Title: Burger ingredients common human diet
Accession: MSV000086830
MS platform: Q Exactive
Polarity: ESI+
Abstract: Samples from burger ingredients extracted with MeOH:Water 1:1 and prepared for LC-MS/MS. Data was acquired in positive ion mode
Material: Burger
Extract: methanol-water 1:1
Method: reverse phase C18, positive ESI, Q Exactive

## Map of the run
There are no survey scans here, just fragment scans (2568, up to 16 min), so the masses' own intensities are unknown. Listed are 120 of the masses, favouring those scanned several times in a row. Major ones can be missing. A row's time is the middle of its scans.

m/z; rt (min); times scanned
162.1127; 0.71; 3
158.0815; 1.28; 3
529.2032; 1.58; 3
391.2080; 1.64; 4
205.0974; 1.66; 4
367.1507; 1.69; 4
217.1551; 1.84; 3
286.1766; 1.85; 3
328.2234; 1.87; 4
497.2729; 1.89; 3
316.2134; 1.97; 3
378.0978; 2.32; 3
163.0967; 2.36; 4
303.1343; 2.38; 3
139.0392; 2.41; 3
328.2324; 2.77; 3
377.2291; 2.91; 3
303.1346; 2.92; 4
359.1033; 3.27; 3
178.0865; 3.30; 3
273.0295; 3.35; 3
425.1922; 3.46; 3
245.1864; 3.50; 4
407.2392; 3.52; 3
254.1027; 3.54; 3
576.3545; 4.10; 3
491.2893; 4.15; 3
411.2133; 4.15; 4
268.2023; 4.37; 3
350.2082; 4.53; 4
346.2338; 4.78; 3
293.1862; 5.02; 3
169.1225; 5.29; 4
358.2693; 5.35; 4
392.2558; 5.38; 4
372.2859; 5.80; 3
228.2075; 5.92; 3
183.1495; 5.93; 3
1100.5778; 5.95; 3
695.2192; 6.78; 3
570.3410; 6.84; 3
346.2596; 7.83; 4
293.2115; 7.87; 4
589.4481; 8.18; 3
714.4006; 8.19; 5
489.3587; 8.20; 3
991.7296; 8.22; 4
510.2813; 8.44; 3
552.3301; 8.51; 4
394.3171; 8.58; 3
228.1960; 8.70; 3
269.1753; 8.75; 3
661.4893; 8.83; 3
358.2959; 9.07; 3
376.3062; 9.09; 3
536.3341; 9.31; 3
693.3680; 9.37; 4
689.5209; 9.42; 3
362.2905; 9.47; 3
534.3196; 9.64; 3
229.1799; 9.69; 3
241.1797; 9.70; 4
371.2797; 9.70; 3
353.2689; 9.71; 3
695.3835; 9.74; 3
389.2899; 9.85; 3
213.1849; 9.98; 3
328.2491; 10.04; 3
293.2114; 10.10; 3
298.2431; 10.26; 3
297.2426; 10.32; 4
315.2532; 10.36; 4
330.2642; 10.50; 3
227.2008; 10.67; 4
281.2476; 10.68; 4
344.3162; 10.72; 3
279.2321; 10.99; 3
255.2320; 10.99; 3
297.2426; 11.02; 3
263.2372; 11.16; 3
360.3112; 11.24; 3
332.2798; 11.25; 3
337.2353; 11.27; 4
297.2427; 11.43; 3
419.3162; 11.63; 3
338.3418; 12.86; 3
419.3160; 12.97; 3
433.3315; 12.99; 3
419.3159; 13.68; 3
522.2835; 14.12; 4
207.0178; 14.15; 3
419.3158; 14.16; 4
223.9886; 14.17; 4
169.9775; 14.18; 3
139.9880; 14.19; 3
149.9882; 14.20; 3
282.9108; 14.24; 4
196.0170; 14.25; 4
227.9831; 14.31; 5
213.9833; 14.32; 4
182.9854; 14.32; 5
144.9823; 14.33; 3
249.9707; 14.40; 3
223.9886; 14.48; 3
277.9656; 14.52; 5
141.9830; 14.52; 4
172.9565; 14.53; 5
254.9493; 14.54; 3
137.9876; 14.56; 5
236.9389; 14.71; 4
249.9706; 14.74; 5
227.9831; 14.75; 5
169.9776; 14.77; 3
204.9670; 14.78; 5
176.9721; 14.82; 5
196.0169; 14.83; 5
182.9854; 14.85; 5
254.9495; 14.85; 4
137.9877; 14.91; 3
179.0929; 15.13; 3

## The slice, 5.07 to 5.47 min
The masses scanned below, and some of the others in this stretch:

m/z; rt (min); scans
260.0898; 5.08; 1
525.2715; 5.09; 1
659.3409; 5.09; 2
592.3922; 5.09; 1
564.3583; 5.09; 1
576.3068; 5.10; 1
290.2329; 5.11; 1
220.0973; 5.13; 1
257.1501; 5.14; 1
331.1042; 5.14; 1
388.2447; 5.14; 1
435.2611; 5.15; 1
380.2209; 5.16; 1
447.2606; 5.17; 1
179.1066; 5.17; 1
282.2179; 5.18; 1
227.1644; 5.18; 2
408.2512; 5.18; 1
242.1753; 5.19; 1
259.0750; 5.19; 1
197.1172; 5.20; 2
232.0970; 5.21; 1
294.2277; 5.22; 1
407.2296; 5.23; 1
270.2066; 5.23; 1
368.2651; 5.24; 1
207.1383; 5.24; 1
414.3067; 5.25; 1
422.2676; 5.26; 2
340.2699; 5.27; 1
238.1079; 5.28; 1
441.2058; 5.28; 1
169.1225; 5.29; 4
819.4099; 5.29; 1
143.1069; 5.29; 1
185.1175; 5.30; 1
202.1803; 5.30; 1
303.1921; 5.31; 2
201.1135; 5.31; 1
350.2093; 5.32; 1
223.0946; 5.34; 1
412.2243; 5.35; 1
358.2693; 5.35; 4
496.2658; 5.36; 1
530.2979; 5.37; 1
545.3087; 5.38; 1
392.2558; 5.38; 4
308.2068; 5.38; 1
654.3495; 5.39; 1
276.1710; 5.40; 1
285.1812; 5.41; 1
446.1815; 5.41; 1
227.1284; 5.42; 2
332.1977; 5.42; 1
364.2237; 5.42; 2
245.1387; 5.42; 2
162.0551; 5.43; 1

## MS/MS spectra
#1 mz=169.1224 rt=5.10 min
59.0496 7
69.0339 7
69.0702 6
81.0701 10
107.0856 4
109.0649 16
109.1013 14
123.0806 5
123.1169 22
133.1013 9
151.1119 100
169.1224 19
The ion is C10H17O2+.
Assigned peaks: 59.0496 = C3H7O+; 69.0339 = C4H5O+; 69.0702 = C5H9+; 81.0701 = C6H9+; 107.0856 = C8H11+; 109.0649 = C7H9O+; 109.1013 = C8H13+; 123.0806 = C8H11O+; 123.1169 = C9H15+; 133.1013 = C10H13+; 151.1119 = C10H15O+; 169.1224 = precursor

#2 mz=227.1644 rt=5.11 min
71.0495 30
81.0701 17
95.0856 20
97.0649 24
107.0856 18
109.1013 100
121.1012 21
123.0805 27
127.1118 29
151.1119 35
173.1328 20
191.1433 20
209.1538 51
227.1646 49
The ion is C13H23O3+.
Assigned peaks: 71.0495 = C4H7O+; 81.0701 = C6H9+; 95.0856 = C7H11+; 97.0649 = C6H9O+; 107.0856 = C8H11+; 109.1013 = C8H13+; 121.1012 = C9H13+; 123.0805 = C8H11O+; 127.1118 = C8H15O+; 151.1119 = C10H15O+; 173.1328 = C13H17+; 191.1433 = C13H19O+; 209.1538 = C13H21O2+; 227.1646 = precursor

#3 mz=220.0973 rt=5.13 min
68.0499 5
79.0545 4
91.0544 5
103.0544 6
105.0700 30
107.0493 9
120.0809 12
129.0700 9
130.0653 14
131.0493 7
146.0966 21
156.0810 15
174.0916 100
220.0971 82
The ion is C12H14NO3+. Likely class: Carboxylic acids and derivatives.
Assigned peaks: 68.0499 = C4H6N+; 79.0545 = C6H7+; 91.0544 = C7H7+; 103.0544 = C8H7+; 105.0700 = C8H9+; 107.0493 = C7H7O+; 120.0809 = C8H10N+; 129.0700 = C10H9+; 130.0653 = C9H8N+; 131.0493 = C9H7O+; 146.0966 = C10H12N+; 156.0810 = C11H10N+; 174.0916 = C11H12NO+; 220.0971 = precursor

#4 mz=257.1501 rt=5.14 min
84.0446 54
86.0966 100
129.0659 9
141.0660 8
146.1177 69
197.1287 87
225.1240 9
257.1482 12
Likely formula C12H20N2O4 ([M+H]+, ion C12H21N2O4+). Likely class: Carboxylic acids and derivatives.
Assigned peaks: 84.0446 = C4H6NO+; 86.0966 = C5H12N+; 129.0659 = C5H9N2O2+; 141.0660 = C6H9N2O2+; 146.1177 = C7H16NO2+; 197.1287 = C10H17N2O2+; 225.1240 = C11H17N2O3+; 257.1482 = precursor
Structure candidates for C12H20N2O4 [M+H]+, most likely first: Pyroglutamylleucine methyl ester, COC(=O)C(CC(C)C)NC(=O)C1CCC(=O)N1 18%; other 82%

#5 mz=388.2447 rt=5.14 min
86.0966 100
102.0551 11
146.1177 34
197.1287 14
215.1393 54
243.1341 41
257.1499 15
Likely formula C18H33N3O6 ([M+H]+, ion C18H34N3O6+). Likely class: Polypeptides.
Assigned peaks: 86.0966 = C5H12N+; 102.0551 = C4H8NO2+; 146.1177 = C7H16NO2+; 197.1287 = C10H17N2O2+; 215.1393 = C10H19N2O3+; 243.1341 = C11H19N2O4+; 257.1499 = C12H21N2O4+

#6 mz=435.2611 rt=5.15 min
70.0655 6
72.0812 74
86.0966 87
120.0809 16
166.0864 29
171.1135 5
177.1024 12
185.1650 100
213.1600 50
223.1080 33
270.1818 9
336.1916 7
Likely formula C22H34N4O5 ([M+H]+, ion C22H35N4O5+). Likely class: Polypeptides.
Assigned peaks: 70.0655 = C4H8N+; 72.0812 = C4H10N+; 86.0966 = C5H12N+; 120.0809 = C8H10N+; 166.0864 = C9H12NO2+; 171.1135 = C8H15N2O2+; 177.1024 = C10H13N2O+; 185.1650 = C10H21N2O+; 213.1600 = C11H21N2O2+; 223.1080 = C11H15N2O3+; 270.1818 = C13H24N3O3+; 336.1916 = C17H26N3O4+

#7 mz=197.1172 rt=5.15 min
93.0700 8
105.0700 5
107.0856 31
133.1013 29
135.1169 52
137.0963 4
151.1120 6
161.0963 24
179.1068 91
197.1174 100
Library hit: Loliolide; C11H16O3; [M+H]+; CC1(C)CC(O)CC2(C)OC(=O)C=C12. (Organoheterocyclic compounds / Benzofurans).
Assigned peaks: 93.0700 = C7H9+; 105.0700 = C8H9+; 107.0856 = C8H11+; 133.1013 = C10H13+; 135.1169 = C10H15+; 137.0963 = C9H13O+; 151.1120 = C10H15O+; 161.0963 = C11H13O+; 179.1068 = C11H15O2+; 197.1174 = precursor

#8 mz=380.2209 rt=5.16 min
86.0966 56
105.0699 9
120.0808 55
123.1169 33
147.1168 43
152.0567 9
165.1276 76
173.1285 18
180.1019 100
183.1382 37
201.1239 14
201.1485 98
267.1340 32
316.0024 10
Small ions: 173.1285 C8H17N2O2+, 165.1276 C11H17O+, 147.1168 C11H15+, 123.1169 C9H15+, 120.0808 C8H10N+, 105.0699 C8H9+, 86.0966 C5H12N+. Commonly read as 120.0808 (phenylalanine immonium), 86.0966 (leucine or isoleucine immonium), though other structures fit. Tentative formulas, best first: C24H30NO3+, score 0.09. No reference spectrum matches.

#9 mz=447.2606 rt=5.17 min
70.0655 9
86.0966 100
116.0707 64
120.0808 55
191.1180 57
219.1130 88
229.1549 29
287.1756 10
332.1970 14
Likely formula C23H34N4O5 ([M+H]+, ion C23H35N4O5+). Likely class: Polypeptides.
Assigned peaks: 70.0655 = C4H8N+; 86.0966 = C5H12N+; 116.0707 = C5H10NO2+; 120.0808 = C8H10N+; 191.1180 = C11H15N2O+; 219.1130 = C12H15N2O2+; 229.1549 = C11H21N2O3+; 287.1756 = C17H23N2O2+; 332.1970 = C18H26N3O3+

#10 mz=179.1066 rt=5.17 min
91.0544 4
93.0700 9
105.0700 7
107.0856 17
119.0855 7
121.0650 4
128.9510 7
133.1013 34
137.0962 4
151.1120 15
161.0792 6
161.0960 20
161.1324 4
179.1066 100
Appears at about the same time as scan 7, and together they fit one molecule, C11H16O3, as [M+H]+ there and [M+H-H2O]+ here. That would make the ion C11H15O2+.
Assigned peaks: 91.0544 = C7H7+; 93.0700 = C7H9+; 105.0700 = C8H9+; 107.0856 = C8H11+; 119.0855 = C9H11+; 121.0650 = C8H9O+; 133.1013 = C10H13+; 137.0962 = C9H13O+; 151.1120 = C10H15O+; 161.0960 = C11H13O+; 179.1066 = precursor

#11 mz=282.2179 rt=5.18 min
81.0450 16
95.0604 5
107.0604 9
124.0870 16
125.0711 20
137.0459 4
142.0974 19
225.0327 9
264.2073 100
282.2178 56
Likely formula C15H27N3O2 ([M+H]+, ion C15H28N3O2+).
Assigned peaks: 81.0450 = C4H5N2+; 95.0604 = C5H7N2+; 107.0604 = C6H7N2+; 124.0870 = C6H10N3+; 125.0711 = C6H9N2O+; 142.0974 = C6H12N3O+; 264.2073 = C15H26N3O+; 282.2178 = precursor
Structure candidates for C15H27N3O2 [M+H]+, most likely first: CCCCCCCCC(=O)NC(CO)Cc1cnc[nH]1 (in silico) 20%; other 80%

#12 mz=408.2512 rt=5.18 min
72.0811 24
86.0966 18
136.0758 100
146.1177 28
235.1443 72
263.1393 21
Small ions: 146.1177 C7H16NO2+, 136.0758 C8H10NO+, 86.0966 C5H12N+, 72.0811 C4H10N+. Commonly read as 136.0758 (tyrosine immonium), 86.0966 (leucine or isoleucine immonium), though other structures fit. Formula: undetermined. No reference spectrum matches.

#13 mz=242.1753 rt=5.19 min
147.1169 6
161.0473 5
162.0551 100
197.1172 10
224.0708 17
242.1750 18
Tentative composition C13H24NO3+. This ion alone may not settle the call. Much of the strong signal is not assigned to this ion.

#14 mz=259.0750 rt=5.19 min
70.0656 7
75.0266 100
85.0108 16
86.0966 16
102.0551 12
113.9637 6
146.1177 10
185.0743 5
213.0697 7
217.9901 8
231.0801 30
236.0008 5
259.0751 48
Likely formula C10H14N2O4S ([M+H]+, ion C10H15N2O4S+).
Assigned peaks: 70.0656 = C4H8N+; 75.0266 = C3H7S+; 85.0108 = C4H5S+; 86.0966 = C5H12N+; 102.0551 = C4H8NO2+; 113.9637 = C3NO2S+; 185.0743 = C8H13N2OS+; 213.0697 = C9H13N2O2S+; 231.0801 = C9H15N2O3S+; 259.0751 = precursor

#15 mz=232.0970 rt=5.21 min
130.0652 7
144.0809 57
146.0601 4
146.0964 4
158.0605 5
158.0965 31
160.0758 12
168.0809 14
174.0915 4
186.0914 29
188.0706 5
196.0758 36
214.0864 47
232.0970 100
Likely formula C13H13NO3 ([M+H]+, ion C13H14NO3+).
Assigned peaks: 130.0652 = C9H8N+; 144.0809 = C10H10N+; 146.0601 = C9H8NO+; 146.0964 = C10H12N+; 158.0605 = C10H8NO+; 158.0965 = C11H12N+; 160.0758 = C10H10NO+; 168.0809 = C12H10N+; 174.0915 = C11H12NO+; 186.0914 = C12H12NO+; 188.0706 = C11H10NO2+; 196.0758 = C13H10NO+; 214.0864 = C13H12NO2+; 232.0970 = precursor

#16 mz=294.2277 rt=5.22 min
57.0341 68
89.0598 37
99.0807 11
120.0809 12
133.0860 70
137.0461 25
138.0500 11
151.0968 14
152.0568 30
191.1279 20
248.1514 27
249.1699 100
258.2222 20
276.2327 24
Mass differences fit C2H7N to 249.1699. Small ions: 151.0968 C6H15O4+, 137.0461 C5H5N4O+, 133.0860 C6H13O3+, 89.0598 C4H9O2+, 57.0341 C3H5O+. Commonly read as 133.0860 (polyethylene glycol unit), 89.0598 (polyethylene glycol unit), though other structures fit. Tentative formulas, best first: C14H32NO5+, score 0.19. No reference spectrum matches.

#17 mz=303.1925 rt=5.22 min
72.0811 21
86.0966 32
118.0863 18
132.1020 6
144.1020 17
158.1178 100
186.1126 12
Likely formula C14H26N2O5 ([M+H]+, ion C14H27N2O5+).
Assigned peaks: 72.0811 = C4H10N+; 86.0966 = C5H12N+; 118.0863 = C5H12NO2+; 132.1020 = C6H14NO2+; 144.1020 = C7H14NO2+; 158.1178 = C8H16NO2+; 186.1126 = C9H16NO3+

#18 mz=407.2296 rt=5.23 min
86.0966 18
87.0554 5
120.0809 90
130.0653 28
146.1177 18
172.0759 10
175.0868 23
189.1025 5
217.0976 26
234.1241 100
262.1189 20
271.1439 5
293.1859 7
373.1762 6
Likely formula C20H30N4O5 ([M+H]+, ion C20H31N4O5+). Likely class: Polypeptides.
Assigned peaks: 86.0966 = C5H12N+; 87.0554 = C3H7N2O+; 120.0809 = C8H10N+; 130.0653 = C9H8N+; 146.1177 = C7H16NO2+; 172.0759 = C11H10NO+; 175.0868 = C10H11N2O+; 189.1025 = C11H13N2O+; 217.0976 = C12H13N2O2+; 234.1241 = C12H16N3O2+; 262.1189 = C13H16N3O3+; 271.1439 = C16H19N2O2+; 293.1859 = C16H25N2O3+
Structure candidates for C20H30N4O5 [M+H]+, most likely first: COC(=O)C(CC(C)C)NC(=O)C(Cc1ccccc1)NC(=O)C(N)CC(N)=O (in silico) 20%; other 80%

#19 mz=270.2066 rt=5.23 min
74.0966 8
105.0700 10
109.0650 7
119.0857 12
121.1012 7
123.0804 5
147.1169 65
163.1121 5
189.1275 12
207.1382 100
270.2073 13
The ion is C15H28NO3+.
Assigned peaks: 105.0700 = C8H9+; 109.0650 = C7H9O+; 119.0857 = C9H11+; 121.1012 = C9H13+; 123.0804 = C8H11O+; 147.1169 = C11H15+; 189.1275 = C13H17O+; 207.1382 = C13H19O2+; 270.2073 = precursor

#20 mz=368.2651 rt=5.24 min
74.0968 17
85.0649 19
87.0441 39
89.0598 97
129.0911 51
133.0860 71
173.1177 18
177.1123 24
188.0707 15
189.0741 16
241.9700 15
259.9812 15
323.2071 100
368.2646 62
Likely formula C17H34O7 ([M+NH4]+, ion C17H38NO7+).
Assigned peaks: 85.0649 = C5H9O+; 87.0441 = C4H7O2+; 89.0598 = C4H9O2+; 129.0911 = C7H13O2+; 133.0860 = C6H13O3+; 173.1177 = C9H17O3+; 177.1123 = C8H17O4+; 323.2071 = C15H31O7+; 368.2646 = precursor
Structure candidates for C17H34O7 [M+NH4]+, most likely first: C=CCOCCOCCOCCOCCOCCOCCOCC 24%; C=CCCCOCCOCCOCCOCCOCCOCCO 4%; other 72%

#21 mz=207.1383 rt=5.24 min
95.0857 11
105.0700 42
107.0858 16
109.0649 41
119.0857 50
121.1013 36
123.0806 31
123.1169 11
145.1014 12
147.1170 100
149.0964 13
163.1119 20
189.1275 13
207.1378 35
The ion is C13H19O2+.
Assigned peaks: 95.0857 = C7H11+; 105.0700 = C8H9+; 107.0858 = C8H11+; 109.0649 = C7H9O+; 119.0857 = C9H11+; 121.1013 = C9H13+; 123.0806 = C8H11O+; 123.1169 = C9H15+; 145.1014 = C11H13+; 147.1170 = C11H15+; 149.0964 = C10H13O+; 163.1119 = C11H15O+; 189.1275 = C13H17O+; 207.1378 = precursor

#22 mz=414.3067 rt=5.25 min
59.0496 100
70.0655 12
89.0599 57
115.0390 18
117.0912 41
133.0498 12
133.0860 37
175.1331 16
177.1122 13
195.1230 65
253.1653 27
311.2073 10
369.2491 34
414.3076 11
Mass differences fit C2H7N to 369.2491. Small ions: 133.0860 C6H13O3+, 133.0498 C5H9O4+, 117.0912 C6H13O2+, 115.0390 C5H7O3+, 89.0599 C4H9O2+, 70.0655 C4H8N+, 59.0496 C3H7O+. Commonly read as 133.0860 (polyethylene glycol unit), 89.0599 (polyethylene glycol unit), though other structures fit. Formula: undetermined. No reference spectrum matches.

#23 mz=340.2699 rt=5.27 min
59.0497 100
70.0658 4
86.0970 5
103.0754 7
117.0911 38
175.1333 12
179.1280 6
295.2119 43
Likely formula C16H34O6 ([M+NH4]+, ion C16H38NO6+). Likely class: Organooxygen compounds.
Assigned peaks: 59.0497 = C3H7O+; 103.0754 = C5H11O2+; 117.0911 = C6H13O2+; 175.1333 = C9H19O3+; 179.1280 = C8H19O4+; 295.2119 = C14H31O6+
Structure candidates for C16H34O6 [M+NH4]+, most likely first: COCC(C)OCC(C)OCC(C)OCC(C)OCC(C)O 10%; COC(C)COC(C)COC(C)COC(C)COC(C)CO 10%; other 80%

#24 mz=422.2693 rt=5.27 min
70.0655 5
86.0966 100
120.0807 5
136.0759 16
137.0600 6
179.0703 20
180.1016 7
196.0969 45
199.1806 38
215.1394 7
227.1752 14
Small ions: 136.0759 C8H10NO+, 120.0807 C8H10N+, 86.0966 C5H12N+. Commonly read as 136.0759 (tyrosine immonium), 86.0966 (leucine or isoleucine immonium), though other structures fit. Tentative formulas, best first: C19H40N3O5S+, score 0.15. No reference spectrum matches.

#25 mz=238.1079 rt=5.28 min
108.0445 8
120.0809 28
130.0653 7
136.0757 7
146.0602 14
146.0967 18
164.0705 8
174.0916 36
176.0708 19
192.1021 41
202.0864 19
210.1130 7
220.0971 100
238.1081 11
The ion is C12H16NO4+.
Assigned peaks: 108.0445 = C6H6NO+; 120.0809 = C8H10N+; 130.0653 = C9H8N+; 136.0757 = C8H10NO+; 146.0602 = C9H8NO+; 146.0967 = C10H12N+; 164.0705 = C9H10NO2+; 174.0916 = C11H12NO+; 176.0708 = C10H10NO2+; 192.1021 = C11H14NO2+; 202.0864 = C12H12NO2+; 210.1130 = C11H16NO3+; 220.0971 = C12H14NO3+; 238.1081 = precursor
Structure candidates for C12H15NO4 [M+H]+, most likely first: CC1OC(=O)C(n2c(C=O)ccc2CO)C1C 7%; CC1OC(=O)Cn2c(C=O)ccc2C(O)C1C 5%; other 88%

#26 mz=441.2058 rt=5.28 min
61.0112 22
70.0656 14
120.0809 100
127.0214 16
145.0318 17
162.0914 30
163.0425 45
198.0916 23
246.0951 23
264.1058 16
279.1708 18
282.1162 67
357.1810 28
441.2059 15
Tentative formulas, best first: C21H33N2O6S+, score 0.63. Top candidate: [M+H]+ of C21H32N2O6S. If C21H33N2O6S+: fragment formulas: 357.1810 C20H25N2O4+, 282.1162 C14H20NO3S+, 279.1708 C15H23N2O3+, 264.1058 C14H18NO2S+, 246.0951 C14H16NOS+, 198.0916 C13H12NO+, 163.0425 C6H11O3S+, 162.0914 C10H12NO+, 145.0318 C6H9O2S+, 127.0214 C6H7OS+, 120.0809 C8H10N+, 70.0656 C4H8N+, 61.0112 C2H5S+. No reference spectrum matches.

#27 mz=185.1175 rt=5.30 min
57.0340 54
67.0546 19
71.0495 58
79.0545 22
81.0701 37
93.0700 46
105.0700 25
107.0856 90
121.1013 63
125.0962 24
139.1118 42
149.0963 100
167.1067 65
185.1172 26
Mass differences fit H2O to 167.1067, 2 H2O to 149.0963, CH2O2 to 139.1118, CH2O2 + H2O to 121.1013. Small ions: 139.1118 C9H15O+, 125.0962 C8H13O+, 121.1013 C9H13+, 107.0856 C8H11+, 93.0700 C7H9+, 81.0701 C6H9+, 79.0545 C6H7+, 71.0495 C4H7O+, 67.0546 C5H7+, 57.0340 C3H5O+. Formula: undetermined. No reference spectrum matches.

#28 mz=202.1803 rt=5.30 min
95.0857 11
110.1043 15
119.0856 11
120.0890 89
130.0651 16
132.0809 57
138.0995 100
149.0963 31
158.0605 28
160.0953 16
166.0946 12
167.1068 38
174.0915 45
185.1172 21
Tentative composition C11H24NO2+. Much of the strong signal is not assigned to this ion.

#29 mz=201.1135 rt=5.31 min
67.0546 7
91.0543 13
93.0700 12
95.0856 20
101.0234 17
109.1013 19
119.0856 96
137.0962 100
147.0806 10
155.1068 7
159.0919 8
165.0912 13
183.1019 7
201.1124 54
Likely formula C10H16O4 ([M+H]+, ion C10H17O4+).
Assigned peaks: 67.0546 = C5H7+; 91.0543 = C7H7+; 93.0700 = C7H9+; 95.0856 = C7H11+; 101.0234 = C4H5O3+; 109.1013 = C8H13+; 119.0856 = C9H11+; 137.0962 = C9H13O+; 147.0806 = C10H11O+; 155.1068 = C9H15O2+; 165.0912 = C10H13O2+; 183.1019 = C10H15O3+; 201.1124 = precursor

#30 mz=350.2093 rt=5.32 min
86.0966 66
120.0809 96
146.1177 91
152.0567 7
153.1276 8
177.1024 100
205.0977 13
Likely formula C18H27N3O4 ([M+H]+, ion C18H28N3O4+).
Assigned peaks: 86.0966 = C5H12N+; 120.0809 = C8H10N+; 146.1177 = C7H16NO2+; 153.1276 = C10H17O+; 177.1024 = C10H13N2O+; 205.0977 = C11H13N2O2+

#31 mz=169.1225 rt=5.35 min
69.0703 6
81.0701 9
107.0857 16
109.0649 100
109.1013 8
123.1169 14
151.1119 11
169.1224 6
The ion is C10H17O2+.
Assigned peaks: 69.0703 = C5H9+; 81.0701 = C6H9+; 107.0857 = C8H11+; 109.0649 = C7H9O+; 109.1013 = C8H13+; 123.1169 = C9H15+; 151.1119 = C10H15O+; 169.1224 = precursor

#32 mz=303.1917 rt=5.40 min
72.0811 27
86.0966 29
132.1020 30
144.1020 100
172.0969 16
Likely formula C14H26N2O5 ([M+H]+, ion C14H27N2O5+). Likely class: Carboxylic acids and derivatives.
Assigned peaks: 72.0811 = C4H10N+; 86.0966 = C5H12N+; 132.1020 = C6H14NO2+; 144.1020 = C7H14NO2+; 172.0969 = C8H14NO3+

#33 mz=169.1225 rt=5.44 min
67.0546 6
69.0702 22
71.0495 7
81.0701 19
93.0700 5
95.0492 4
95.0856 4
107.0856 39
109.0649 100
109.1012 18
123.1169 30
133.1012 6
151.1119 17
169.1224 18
The ion is C10H17O2+.
Assigned peaks: 67.0546 = C5H7+; 69.0702 = C5H9+; 71.0495 = C4H7O+; 81.0701 = C6H9+; 93.0700 = C7H9+; 95.0492 = C6H7O+; 95.0856 = C7H11+; 107.0856 = C8H11+; 109.0649 = C7H9O+; 109.1012 = C8H13+; 123.1169 = C9H15+; 133.1012 = C10H13+; 151.1119 = C10H15O+; 169.1224 = precursor

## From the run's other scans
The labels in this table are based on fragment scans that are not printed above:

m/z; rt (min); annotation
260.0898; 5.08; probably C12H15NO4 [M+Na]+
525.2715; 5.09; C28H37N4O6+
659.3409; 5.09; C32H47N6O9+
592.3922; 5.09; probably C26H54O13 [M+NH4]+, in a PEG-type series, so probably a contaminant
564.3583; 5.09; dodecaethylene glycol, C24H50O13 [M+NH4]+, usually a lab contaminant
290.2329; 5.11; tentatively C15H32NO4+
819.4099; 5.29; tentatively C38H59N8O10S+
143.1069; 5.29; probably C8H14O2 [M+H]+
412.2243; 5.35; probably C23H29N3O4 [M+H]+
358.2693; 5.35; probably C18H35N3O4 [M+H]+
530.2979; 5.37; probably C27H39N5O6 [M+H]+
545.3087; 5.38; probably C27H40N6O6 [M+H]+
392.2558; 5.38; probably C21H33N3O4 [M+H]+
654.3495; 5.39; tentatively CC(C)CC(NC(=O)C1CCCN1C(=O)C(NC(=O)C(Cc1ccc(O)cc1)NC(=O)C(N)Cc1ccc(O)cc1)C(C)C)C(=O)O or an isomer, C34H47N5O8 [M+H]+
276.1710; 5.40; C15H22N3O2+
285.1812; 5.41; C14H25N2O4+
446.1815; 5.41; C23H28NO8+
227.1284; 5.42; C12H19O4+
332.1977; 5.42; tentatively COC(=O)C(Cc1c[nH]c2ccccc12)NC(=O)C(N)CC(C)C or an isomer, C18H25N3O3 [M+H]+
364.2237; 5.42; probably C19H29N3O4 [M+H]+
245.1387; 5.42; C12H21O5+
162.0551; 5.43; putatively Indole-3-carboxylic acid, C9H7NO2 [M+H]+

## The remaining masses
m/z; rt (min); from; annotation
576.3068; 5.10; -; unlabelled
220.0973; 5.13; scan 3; C12H14NO3+
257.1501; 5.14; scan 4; probably C12H20N2O4 [M+H]+
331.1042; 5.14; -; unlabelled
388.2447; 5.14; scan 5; probably C18H33N3O6 [M+H]+
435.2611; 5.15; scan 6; probably C22H34N4O5 [M+H]+
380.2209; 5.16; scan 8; unlabelled
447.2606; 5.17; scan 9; probably C23H34N4O5 [M+H]+
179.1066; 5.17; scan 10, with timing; probably [M+H-H2O]+ of the molecule that gives 197.1172 (putatively Loliolide)
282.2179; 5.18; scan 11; probably C15H27N3O2 [M+H]+
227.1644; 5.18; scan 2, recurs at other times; C13H23O3+ (perhaps background, or a peak's tail)
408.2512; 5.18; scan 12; unlabelled
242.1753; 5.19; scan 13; tentatively C13H24NO3+ (the spectrum may be mixed)
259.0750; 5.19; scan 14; probably C10H14N2O4S [M+H]+
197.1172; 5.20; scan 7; putatively Loliolide, C11H16O3 [M+H]+
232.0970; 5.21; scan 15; probably C13H13NO3 [M+H]+
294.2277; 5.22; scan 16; unlabelled
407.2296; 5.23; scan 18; probably C20H30N4O5 [M+H]+
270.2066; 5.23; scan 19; C15H28NO3+
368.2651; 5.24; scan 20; probably C17H34O7 [M+NH4]+
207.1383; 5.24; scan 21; C13H19O2+
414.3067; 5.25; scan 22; unlabelled
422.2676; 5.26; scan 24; unlabelled
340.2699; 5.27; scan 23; probably C16H34O6 [M+NH4]+
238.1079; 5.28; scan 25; C12H16NO4+
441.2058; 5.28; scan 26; unlabelled
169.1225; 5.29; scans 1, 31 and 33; C10H17O2+
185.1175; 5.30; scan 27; unlabelled
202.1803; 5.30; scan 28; tentatively C11H24NO2+ (the spectrum may be mixed)
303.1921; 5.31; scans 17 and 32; probably C14H26N2O5 [M+H]+
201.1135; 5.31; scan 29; probably C10H16O4 [M+H]+
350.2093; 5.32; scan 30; probably C18H27N3O4 [M+H]+
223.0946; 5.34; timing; probably [M+Na]+ of the molecule that gives 201.1135 (C10H16O4)
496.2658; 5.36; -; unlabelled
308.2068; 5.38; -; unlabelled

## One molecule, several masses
- At 5.20 min, 2 masses probably come from one molecule, putatively Loliolide (C11H16O3): 197.1172 [M+H]+ and 179.1066 [M+H-H2O]+.
- At 5.31 min, 2 masses probably come from one molecule, C10H16O4: 201.1135 [M+H]+ and 223.0946 [M+Na]+.